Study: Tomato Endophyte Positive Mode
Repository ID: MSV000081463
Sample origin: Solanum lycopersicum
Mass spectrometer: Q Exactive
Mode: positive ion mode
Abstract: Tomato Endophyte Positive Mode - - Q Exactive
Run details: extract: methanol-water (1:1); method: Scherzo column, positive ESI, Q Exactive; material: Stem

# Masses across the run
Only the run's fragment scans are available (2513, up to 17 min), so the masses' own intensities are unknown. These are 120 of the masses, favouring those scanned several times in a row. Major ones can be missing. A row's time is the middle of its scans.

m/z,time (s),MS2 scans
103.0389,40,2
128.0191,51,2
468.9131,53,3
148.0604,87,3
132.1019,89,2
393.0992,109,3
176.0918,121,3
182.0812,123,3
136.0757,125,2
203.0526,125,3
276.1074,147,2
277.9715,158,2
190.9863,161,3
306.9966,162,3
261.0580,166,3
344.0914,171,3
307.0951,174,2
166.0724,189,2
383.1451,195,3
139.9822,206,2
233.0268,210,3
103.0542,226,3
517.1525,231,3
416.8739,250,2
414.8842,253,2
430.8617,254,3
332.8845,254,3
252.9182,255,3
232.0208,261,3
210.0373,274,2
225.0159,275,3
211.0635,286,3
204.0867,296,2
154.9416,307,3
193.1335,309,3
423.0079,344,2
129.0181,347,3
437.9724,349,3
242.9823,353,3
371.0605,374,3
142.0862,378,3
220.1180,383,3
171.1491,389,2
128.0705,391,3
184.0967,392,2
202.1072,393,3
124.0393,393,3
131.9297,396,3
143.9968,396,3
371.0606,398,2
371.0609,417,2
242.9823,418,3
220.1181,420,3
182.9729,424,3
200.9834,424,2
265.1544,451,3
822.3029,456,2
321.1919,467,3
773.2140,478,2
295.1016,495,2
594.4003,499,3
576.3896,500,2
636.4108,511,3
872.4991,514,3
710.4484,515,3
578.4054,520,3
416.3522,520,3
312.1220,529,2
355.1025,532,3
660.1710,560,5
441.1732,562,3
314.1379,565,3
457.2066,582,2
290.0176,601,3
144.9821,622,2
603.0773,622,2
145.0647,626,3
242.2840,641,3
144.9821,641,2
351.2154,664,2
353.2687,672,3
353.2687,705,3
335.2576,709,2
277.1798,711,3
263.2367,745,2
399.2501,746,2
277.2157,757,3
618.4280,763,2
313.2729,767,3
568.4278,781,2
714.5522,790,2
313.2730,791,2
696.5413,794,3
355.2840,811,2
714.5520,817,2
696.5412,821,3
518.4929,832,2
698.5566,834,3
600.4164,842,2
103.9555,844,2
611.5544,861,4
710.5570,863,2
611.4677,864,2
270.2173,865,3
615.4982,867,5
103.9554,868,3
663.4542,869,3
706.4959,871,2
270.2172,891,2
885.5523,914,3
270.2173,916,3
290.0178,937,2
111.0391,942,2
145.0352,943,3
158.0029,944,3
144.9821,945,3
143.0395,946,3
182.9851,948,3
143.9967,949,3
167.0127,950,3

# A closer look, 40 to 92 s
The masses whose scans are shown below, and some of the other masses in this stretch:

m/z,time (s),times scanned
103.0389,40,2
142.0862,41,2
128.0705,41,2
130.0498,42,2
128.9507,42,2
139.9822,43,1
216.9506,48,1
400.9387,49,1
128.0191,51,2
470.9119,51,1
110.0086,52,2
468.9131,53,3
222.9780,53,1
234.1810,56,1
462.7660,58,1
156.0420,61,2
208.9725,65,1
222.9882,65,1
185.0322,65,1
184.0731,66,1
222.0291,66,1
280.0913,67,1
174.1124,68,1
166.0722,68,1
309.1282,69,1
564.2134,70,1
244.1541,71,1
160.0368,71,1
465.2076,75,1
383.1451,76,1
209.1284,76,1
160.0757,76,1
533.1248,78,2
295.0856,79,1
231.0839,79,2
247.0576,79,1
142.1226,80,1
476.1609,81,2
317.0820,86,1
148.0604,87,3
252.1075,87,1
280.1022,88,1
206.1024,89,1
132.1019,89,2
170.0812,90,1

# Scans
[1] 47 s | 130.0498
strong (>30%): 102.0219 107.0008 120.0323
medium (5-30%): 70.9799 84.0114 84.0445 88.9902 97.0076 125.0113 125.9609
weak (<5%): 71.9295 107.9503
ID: Ion C5H8NO3+, likely [M+H]+ of C5H7NO3; structure open. Much of the strong signal is not assigned to this ion.

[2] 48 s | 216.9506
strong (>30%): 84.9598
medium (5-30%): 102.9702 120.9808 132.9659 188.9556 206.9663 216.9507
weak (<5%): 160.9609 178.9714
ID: Reads as inorganic or metal-containing ion.

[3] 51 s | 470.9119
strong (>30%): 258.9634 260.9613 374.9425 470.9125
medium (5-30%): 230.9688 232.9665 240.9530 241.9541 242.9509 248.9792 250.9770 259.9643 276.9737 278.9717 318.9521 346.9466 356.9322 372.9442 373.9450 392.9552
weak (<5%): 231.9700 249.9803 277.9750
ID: Reads as inorganic or metal-containing ion.

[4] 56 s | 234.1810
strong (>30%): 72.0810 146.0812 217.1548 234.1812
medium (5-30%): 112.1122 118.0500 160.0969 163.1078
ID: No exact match. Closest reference: 3-hydroxybutyroyl spermidine, CC(O)CC(=O)NCCCCNCCCN ([M+H]+ 232.2020), shifted by +1.9793 (+O -CH2). (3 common, 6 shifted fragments) Ion C10H24N3O3+, neutral C10H23N3O3. The link is tentative.
Peaks:
  234.1812 = C10H24N3O3+ (precursor)
  217.1548 = C10H21N2O3+ (loss of NH3)
  163.1078 = C6H15N2O3+ (loss of C4H9N)
  160.0969 = C7H14NO3+ (loss of C3H10N2)
  146.0812 = C6H12NO3+ (loss of C4H12N2)
  118.0500 = C4H8NO3+
  112.1122 = C7H14N+
  72.0810 = C4H10N+

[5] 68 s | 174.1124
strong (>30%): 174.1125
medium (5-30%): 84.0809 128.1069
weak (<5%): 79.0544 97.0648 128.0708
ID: Ion C8H16NO3+, likely [M+H]+ of C8H15NO3; structure open.
Peaks:
  174.1125 = C8H16NO3+ (precursor)
  128.1069 = C7H14NO+ (loss of CH2O2)
  128.0708 = C6H10NO2+ (loss of C2H6O)
  97.0648 = C6H9O+ (loss of C2H7NO2)
  84.0809 = C5H10N+ (loss of C3H6O3)
  79.0544 = C6H7+

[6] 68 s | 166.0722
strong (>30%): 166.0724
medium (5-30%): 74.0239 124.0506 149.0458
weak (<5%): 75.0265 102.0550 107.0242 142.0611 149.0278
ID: Ion C6H8N5O+, likely [M+H]+ of C6H7N5O; structure open. Class: Imidazopyrimidines.
Peaks:
  166.0724 = C6H8N5O+ (precursor)
  149.0458 = C6H5N4O+ (loss of NH3)
  124.0506 = C5H6N3O+ (loss of CH2N2)
  107.0242 = C5H3N2O+ (loss of CH5N3)
Chance of each structure for C6H7N5O [M+H]+:
  0.48 7-MeG, Cn1cnc2nc(N)nc(O)c21
  0.06 9-Methylguanine, Cn1cnc2c(O)nc(N)nc21
  0.46 something else

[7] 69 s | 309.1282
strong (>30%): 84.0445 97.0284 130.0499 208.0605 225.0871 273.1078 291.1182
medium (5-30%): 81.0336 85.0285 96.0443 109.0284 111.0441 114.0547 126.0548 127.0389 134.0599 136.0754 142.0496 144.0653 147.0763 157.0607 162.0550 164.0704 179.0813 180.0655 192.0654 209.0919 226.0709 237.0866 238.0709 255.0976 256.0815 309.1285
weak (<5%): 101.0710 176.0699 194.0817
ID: Ion C11H21N2O8+, likely [M+H]+ of C11H20N2O8; structure open. Class: Carboxylic acids and derivatives.
Peaks:
  309.1285 = C11H21N2O8+ (precursor)
  291.1182 = C11H19N2O7+ (loss of H2O)
  273.1078 = C11H17N2O6+ (loss of 2 H2O)
  256.0815 = C11H14NO6+ (loss of 2 H2O + NH3)
  255.0976 = C11H15N2O5+ (loss of 3 H2O)
  238.0709 = C11H12NO5+
  237.0866 = C11H13N2O4+
  226.0709 = C10H12NO5+
  225.0871 = C10H13N2O4+
  209.0919 = C10H13N2O3+
  208.0605 = C10H10NO4+
  194.0817 = C10H12NO3+
  192.0654 = C10H10NO3+
  180.0655 = C9H10NO3+
  179.0813 = C9H11N2O2+
  176.0699 = C10H10NO2+
  164.0704 = C9H10NO2+
  162.0550 = C9H8NO2+
  157.0607 = C6H9N2O3+
  147.0763 = C5H11N2O3+
  144.0653 = C6H10NO3+
  142.0496 = C6H8NO3+
  136.0754 = C8H10NO+
  134.0599 = C8H8NO+
  130.0499 = C5H8NO3+
  127.0389 = C6H7O3+
  126.0548 = C6H8NO2+
  114.0547 = C5H8NO2+
  111.0441 = C6H7O2+
  109.0284 = C6H5O2+
  101.0710 = C4H9N2O+
  97.0284 = C5H5O2+
  96.0443 = C5H6NO+
  85.0285 = C4H5O2+
  84.0445 = C4H6NO+
  81.0336 = C5H5O+
Chance of each structure for C11H20N2O8 [M+H]+:
  0.45 NC(=O)CCC(NCC(=O)C(O)C(O)C(O)CO)C(=O)O
  0.03 NC(=O)CCC(NC(C=O)C(O)C(O)C(O)CO)C(=O)O (in silico)
  0.52 something else

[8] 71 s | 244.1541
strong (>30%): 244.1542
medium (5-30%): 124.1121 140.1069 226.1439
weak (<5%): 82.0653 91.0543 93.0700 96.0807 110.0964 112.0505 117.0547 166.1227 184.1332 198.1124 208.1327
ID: Ion formula C12H22NO4+; adduct and structure open.
Peaks:
  244.1542 = C12H22NO4+ (precursor)
  226.1439 = C12H20NO3+ (loss of H2O)
  208.1327 = C12H18NO2+ (loss of 2 H2O)
  198.1124 = C10H16NO3+ (loss of C2H6O)
  184.1332 = C10H18NO2+ (loss of C2H4O2)
  166.1227 = C10H16NO+ (loss of C2H6O3)
  140.1069 = C8H14NO+
  124.1121 = C8H14N+
  117.0547 = C5H9O3+
  110.0964 = C7H12N+
  96.0807 = C6H10N+
  93.0700 = C7H9+
  91.0543 = C7H7+
  82.0653 = C5H8N+

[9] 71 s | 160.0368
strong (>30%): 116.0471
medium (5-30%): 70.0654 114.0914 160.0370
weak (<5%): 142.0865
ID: Ion C7H7NNaO2+, likely [M+Na]+ of C7H7NO2; structure open.
Peaks:
  160.0370 = C7H7NNaO2+ (precursor)
  116.0471 = C6H7NNa+ (loss of CO2)
Chance of each structure for C7H7NO2 [M+Na]+:
  0.12 2-Pyridylacetic acid, O=C(O)Cc1ccccn1
  0.06 6-methylpyridine-2-carboxylic acid, Cc1cccc(C(=O)O)n1
  0.82 something else

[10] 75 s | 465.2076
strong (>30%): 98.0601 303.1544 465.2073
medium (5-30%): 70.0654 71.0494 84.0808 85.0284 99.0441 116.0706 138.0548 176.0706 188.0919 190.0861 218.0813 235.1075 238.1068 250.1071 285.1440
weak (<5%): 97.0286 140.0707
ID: [M+H]+ of C19H32N2O11; a weak lead is COC1=C(NC(CCC(N)=O)COC2OC(CO)C(O)C(O)C2O)CC(O)(CO)CC1=O or something close to it.
Peaks:
  465.2073 = C19H33N2O11+ (precursor)
  303.1544 = C13H23N2O6+
  285.1440 = C13H21N2O5+
  250.1071 = C13H16NO4+
  238.1068 = C12H16NO4+
  235.1075 = C12H15N2O3+
  218.0813 = C12H12NO3+
  190.0861 = C11H12NO2+
  188.0919 = C8H14NO4+
  176.0706 = C10H10NO2+
  140.0707 = C7H10NO2+
  138.0548 = C7H8NO2+
  116.0706 = C5H10NO2+
  99.0441 = C5H7O2+
  98.0601 = C5H8NO+
  97.0286 = C5H5O2+
  85.0284 = C4H5O2+
  84.0808 = C5H10N+
  71.0494 = C4H7O+
  70.0654 = C4H8N+
Chance of each structure for C19H32N2O11 [M+H]+:
  0.14 COC1=C(NC(CCC(N)=O)COC2OC(CO)C(O)C(O)C2O)CC(O)(CO)CC1=O
  0.13 COC1=C(NC(CCC(N)=O)COC2C(CO)OC(O)C(O)C2O)CC(O)(CO)CC1=O
  0.73 something else

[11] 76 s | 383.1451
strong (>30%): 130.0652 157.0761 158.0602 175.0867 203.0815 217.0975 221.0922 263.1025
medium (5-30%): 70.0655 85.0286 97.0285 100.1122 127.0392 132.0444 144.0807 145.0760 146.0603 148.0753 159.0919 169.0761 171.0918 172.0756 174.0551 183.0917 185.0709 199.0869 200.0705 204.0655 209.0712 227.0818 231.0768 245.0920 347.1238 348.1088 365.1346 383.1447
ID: Ion C17H23N2O8+, likely [M+H]+ of C17H22N2O8; structure open.
Peaks:
  383.1447 = C17H23N2O8+ (precursor)
  365.1346 = C17H21N2O7+ (loss of H2O)
  348.1088 = C17H18NO7+ (loss of H2O + NH3)
  347.1238 = C17H19N2O6+ (loss of 2 H2O)
  263.1025 = C13H15N2O4+
  245.0920 = C13H13N2O3+
  231.0768 = C12H11N2O3+
  221.0922 = C11H13N2O3+
  217.0975 = C12H13N2O2+
  209.0712 = C13H9N2O+
  204.0655 = C11H10NO3+
  203.0815 = C11H11N2O2+
  200.0705 = C12H10NO2+
  199.0869 = C12H11N2O+
  185.0709 = C11H9N2O+
  183.0917 = C12H11N2+
  175.0867 = C10H11N2O+
  174.0551 = C10H8NO2+
  172.0756 = C11H10NO+
  171.0918 = C11H11N2+
  169.0761 = C11H9N2+
  159.0919 = C10H11N2+
  158.0602 = C10H8NO+
  157.0761 = C10H9N2+
  148.0753 = C9H10NO+
  146.0603 = C9H8NO+
  145.0760 = C9H9N2+
  144.0807 = C10H10N+
  132.0444 = C8H6NO+
  130.0652 = C9H8N+
  127.0392 = C6H7O3+
  100.1122 = C6H14N+
  97.0285 = C5H5O2+
  85.0286 = C4H5O2+
  70.0655 = C4H8N+

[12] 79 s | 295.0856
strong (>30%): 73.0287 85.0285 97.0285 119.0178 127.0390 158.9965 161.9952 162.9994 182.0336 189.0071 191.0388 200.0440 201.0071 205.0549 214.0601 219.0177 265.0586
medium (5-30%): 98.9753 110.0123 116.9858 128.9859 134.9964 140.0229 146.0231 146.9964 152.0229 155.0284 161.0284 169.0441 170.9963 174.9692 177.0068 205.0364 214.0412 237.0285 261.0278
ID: Probably not a sample metabolite as such: calcium adduct ion, CaC10H22NO4Cl+.

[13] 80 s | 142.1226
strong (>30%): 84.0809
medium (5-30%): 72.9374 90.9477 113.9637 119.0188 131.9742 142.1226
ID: Ion formula C8H16NO+; adduct and structure open.
Peaks:
  142.1226 = C8H16NO+ (precursor)
  84.0809 = C5H10N+ (loss of C3H6O)
Chance of each structure for C8H15NO [M+H]+:
  0.25 Hygrine, CC(=O)CC1CCCN1C
  0.10 Pelletierine, CC(=O)CC1CCCCN1
  0.65 something else

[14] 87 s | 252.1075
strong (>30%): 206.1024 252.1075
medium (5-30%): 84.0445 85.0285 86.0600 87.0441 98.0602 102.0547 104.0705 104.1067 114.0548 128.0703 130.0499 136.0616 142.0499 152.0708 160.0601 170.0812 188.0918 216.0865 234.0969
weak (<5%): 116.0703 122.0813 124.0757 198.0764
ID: [M+H]+ of C9H17NO7; best candidate, uncertain: O=C(O)CCC(NCC(O)C(O)CO)C(=O)O. Class: Carboxylic acids and derivatives.
Peaks:
  252.1075 = C9H18NO7+ (precursor)
  234.0969 = C9H16NO6+ (loss of H2O)
  216.0865 = C9H14NO5+ (loss of 2 H2O)
  206.1024 = C8H16NO5+ (loss of CH2O2)
  198.0764 = C9H12NO4+ (loss of 3 H2O)
  188.0918 = C8H14NO4+ (loss of CH2O2 + H2O)
  170.0812 = C8H12NO3+
  160.0601 = C6H10NO4+ (loss of C3H8O3)
  152.0708 = C8H10NO2+
  142.0499 = C6H8NO3+
  130.0499 = C5H8NO3+
  128.0703 = C6H10NO2+
  124.0757 = C7H10NO+
  122.0813 = C4H12NO3+
  116.0703 = C5H10NO2+
  114.0548 = C5H8NO2+
  104.1067 = C5H14NO+
  104.0705 = C4H10NO2+
  102.0547 = C4H8NO2+
  98.0602 = C5H8NO+
  87.0441 = C4H7O2+
  86.0600 = C4H8NO+
  85.0285 = C4H5O2+
  84.0445 = C4H6NO+
Chance of each structure for C9H17NO7 [M+H]+:
  0.60 O=C(O)CCC(NCC(O)C(O)CO)C(=O)O
  0.40 something else

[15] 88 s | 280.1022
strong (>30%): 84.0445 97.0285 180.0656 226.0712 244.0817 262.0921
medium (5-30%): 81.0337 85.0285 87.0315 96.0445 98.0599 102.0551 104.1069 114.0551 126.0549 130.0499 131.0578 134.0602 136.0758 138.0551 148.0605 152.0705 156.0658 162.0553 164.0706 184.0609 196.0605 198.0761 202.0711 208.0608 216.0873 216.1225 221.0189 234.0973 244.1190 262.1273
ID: Ion C10H18NO8+, likely [M+H]+ of C10H17NO8; structure open. Class: Carboxylic acids and derivatives.
Peaks:
  262.0921 = C10H16NO7+ (loss of H2O)
  244.0817 = C10H14NO6+ (loss of 2 H2O)
  234.0973 = C9H16NO6+ (loss of CH2O2)
  226.0712 = C10H12NO5+ (loss of 3 H2O)
  216.0873 = C9H14NO5+ (loss of CH2O2 + H2O)
  208.0608 = C10H10NO4+
  202.0711 = C8H12NO5+ (loss of C2H6O3)
  198.0761 = C9H12NO4+
  196.0605 = C9H10NO4+
  184.0609 = C8H10NO4+
  180.0656 = C9H10NO3+
  164.0706 = C9H10NO2+
  162.0553 = C9H8NO2+
  156.0658 = C7H10NO3+
  152.0705 = C8H10NO2+
  148.0605 = C5H10NO4+
  138.0551 = C7H8NO2+
  136.0758 = C8H10NO+
  134.0602 = C8H8NO+
  130.0499 = C5H8NO3+
  126.0549 = C6H8NO2+
  114.0551 = C5H8NO2+
  104.1069 = C5H14NO+
  102.0551 = C4H8NO2+
  98.0599 = C5H8NO+
  97.0285 = C5H5O2+
  96.0445 = C5H6NO+
  85.0285 = C4H5O2+
  84.0445 = C4H6NO+
  81.0337 = C5H5O+
Chance of each structure for C10H17NO8 [M+H]+:
  0.07 O=C(O)CCC(NCC1(O)OCC(O)C1O)C(=O)O (in silico)
  0.04 O=C(O)CCC(NCC(=O)C(O)C(O)CO)C(=O)O (in silico)
  0.04 NC(CCC(=O)O)C(=O)OCC1OC(O)C(O)C1O
  0.85 something else

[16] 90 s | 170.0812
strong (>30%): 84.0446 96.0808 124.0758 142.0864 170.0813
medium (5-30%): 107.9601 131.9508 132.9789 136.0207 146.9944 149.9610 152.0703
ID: Ion formula C8H12NO3+; adduct and structure open.
Peaks:
  170.0813 = C8H12NO3+ (precursor)
  152.0703 = C8H10NO2+ (loss of H2O)
  142.0864 = C7H12NO2+ (loss of CO)
  124.0758 = C7H10NO+ (loss of CH2O2)
  96.0808 = C6H10N+ (loss of C2H2O3)
  84.0446 = C4H6NO+ (loss of C4H6O2)

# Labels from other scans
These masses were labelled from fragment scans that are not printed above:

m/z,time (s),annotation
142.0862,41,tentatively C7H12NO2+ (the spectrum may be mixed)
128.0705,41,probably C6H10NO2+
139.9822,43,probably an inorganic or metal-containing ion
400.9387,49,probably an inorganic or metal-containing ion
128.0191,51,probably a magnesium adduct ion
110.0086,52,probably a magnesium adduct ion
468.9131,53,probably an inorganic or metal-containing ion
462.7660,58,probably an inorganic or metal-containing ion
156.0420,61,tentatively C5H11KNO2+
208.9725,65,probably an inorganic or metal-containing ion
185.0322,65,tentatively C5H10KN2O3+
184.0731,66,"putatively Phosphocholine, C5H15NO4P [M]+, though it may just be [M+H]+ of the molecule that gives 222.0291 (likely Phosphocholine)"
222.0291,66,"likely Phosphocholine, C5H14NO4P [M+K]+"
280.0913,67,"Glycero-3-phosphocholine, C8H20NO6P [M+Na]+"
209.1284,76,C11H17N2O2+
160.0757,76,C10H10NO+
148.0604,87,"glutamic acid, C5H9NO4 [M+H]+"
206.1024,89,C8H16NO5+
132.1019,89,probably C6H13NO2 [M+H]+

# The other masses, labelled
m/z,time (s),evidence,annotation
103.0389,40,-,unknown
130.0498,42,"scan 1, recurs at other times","probably C5H7NO3 [M+H]+ (the spectrum may be mixed) (perhaps background, or a peak's tail)"
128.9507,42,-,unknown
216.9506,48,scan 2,probably an inorganic or metal-containing ion
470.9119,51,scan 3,probably an inorganic or metal-containing ion
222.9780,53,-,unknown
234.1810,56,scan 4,probably C10H23N3O3 [M+H]+
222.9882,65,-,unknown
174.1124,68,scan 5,probably C8H15NO3 [M+H]+
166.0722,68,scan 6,probably C6H7N5O [M+H]+
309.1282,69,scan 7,probably C11H20N2O8 [M+H]+
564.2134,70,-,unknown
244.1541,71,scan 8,C12H22NO4+
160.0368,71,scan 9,probably C7H7NO2 [M+Na]+
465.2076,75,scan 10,"tentatively COC1=C(NC(CCC(N)=O)COC2OC(CO)C(O)C(O)C2O)CC(O)(CO)CC1=O or an isomer, C19H32N2O11 [M+H]+"
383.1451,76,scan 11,probably C17H22N2O8 [M+H]+
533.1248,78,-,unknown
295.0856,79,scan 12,probably a calcium adduct ion
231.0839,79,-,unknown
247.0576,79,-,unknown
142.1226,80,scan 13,C8H16NO+
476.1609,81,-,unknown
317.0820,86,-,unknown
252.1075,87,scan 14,"tentatively O=C(O)CCC(NCC(O)C(O)CO)C(=O)O, C9H17NO7 [M+H]+"
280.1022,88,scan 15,probably C10H17NO8 [M+H]+
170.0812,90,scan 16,C8H12NO3+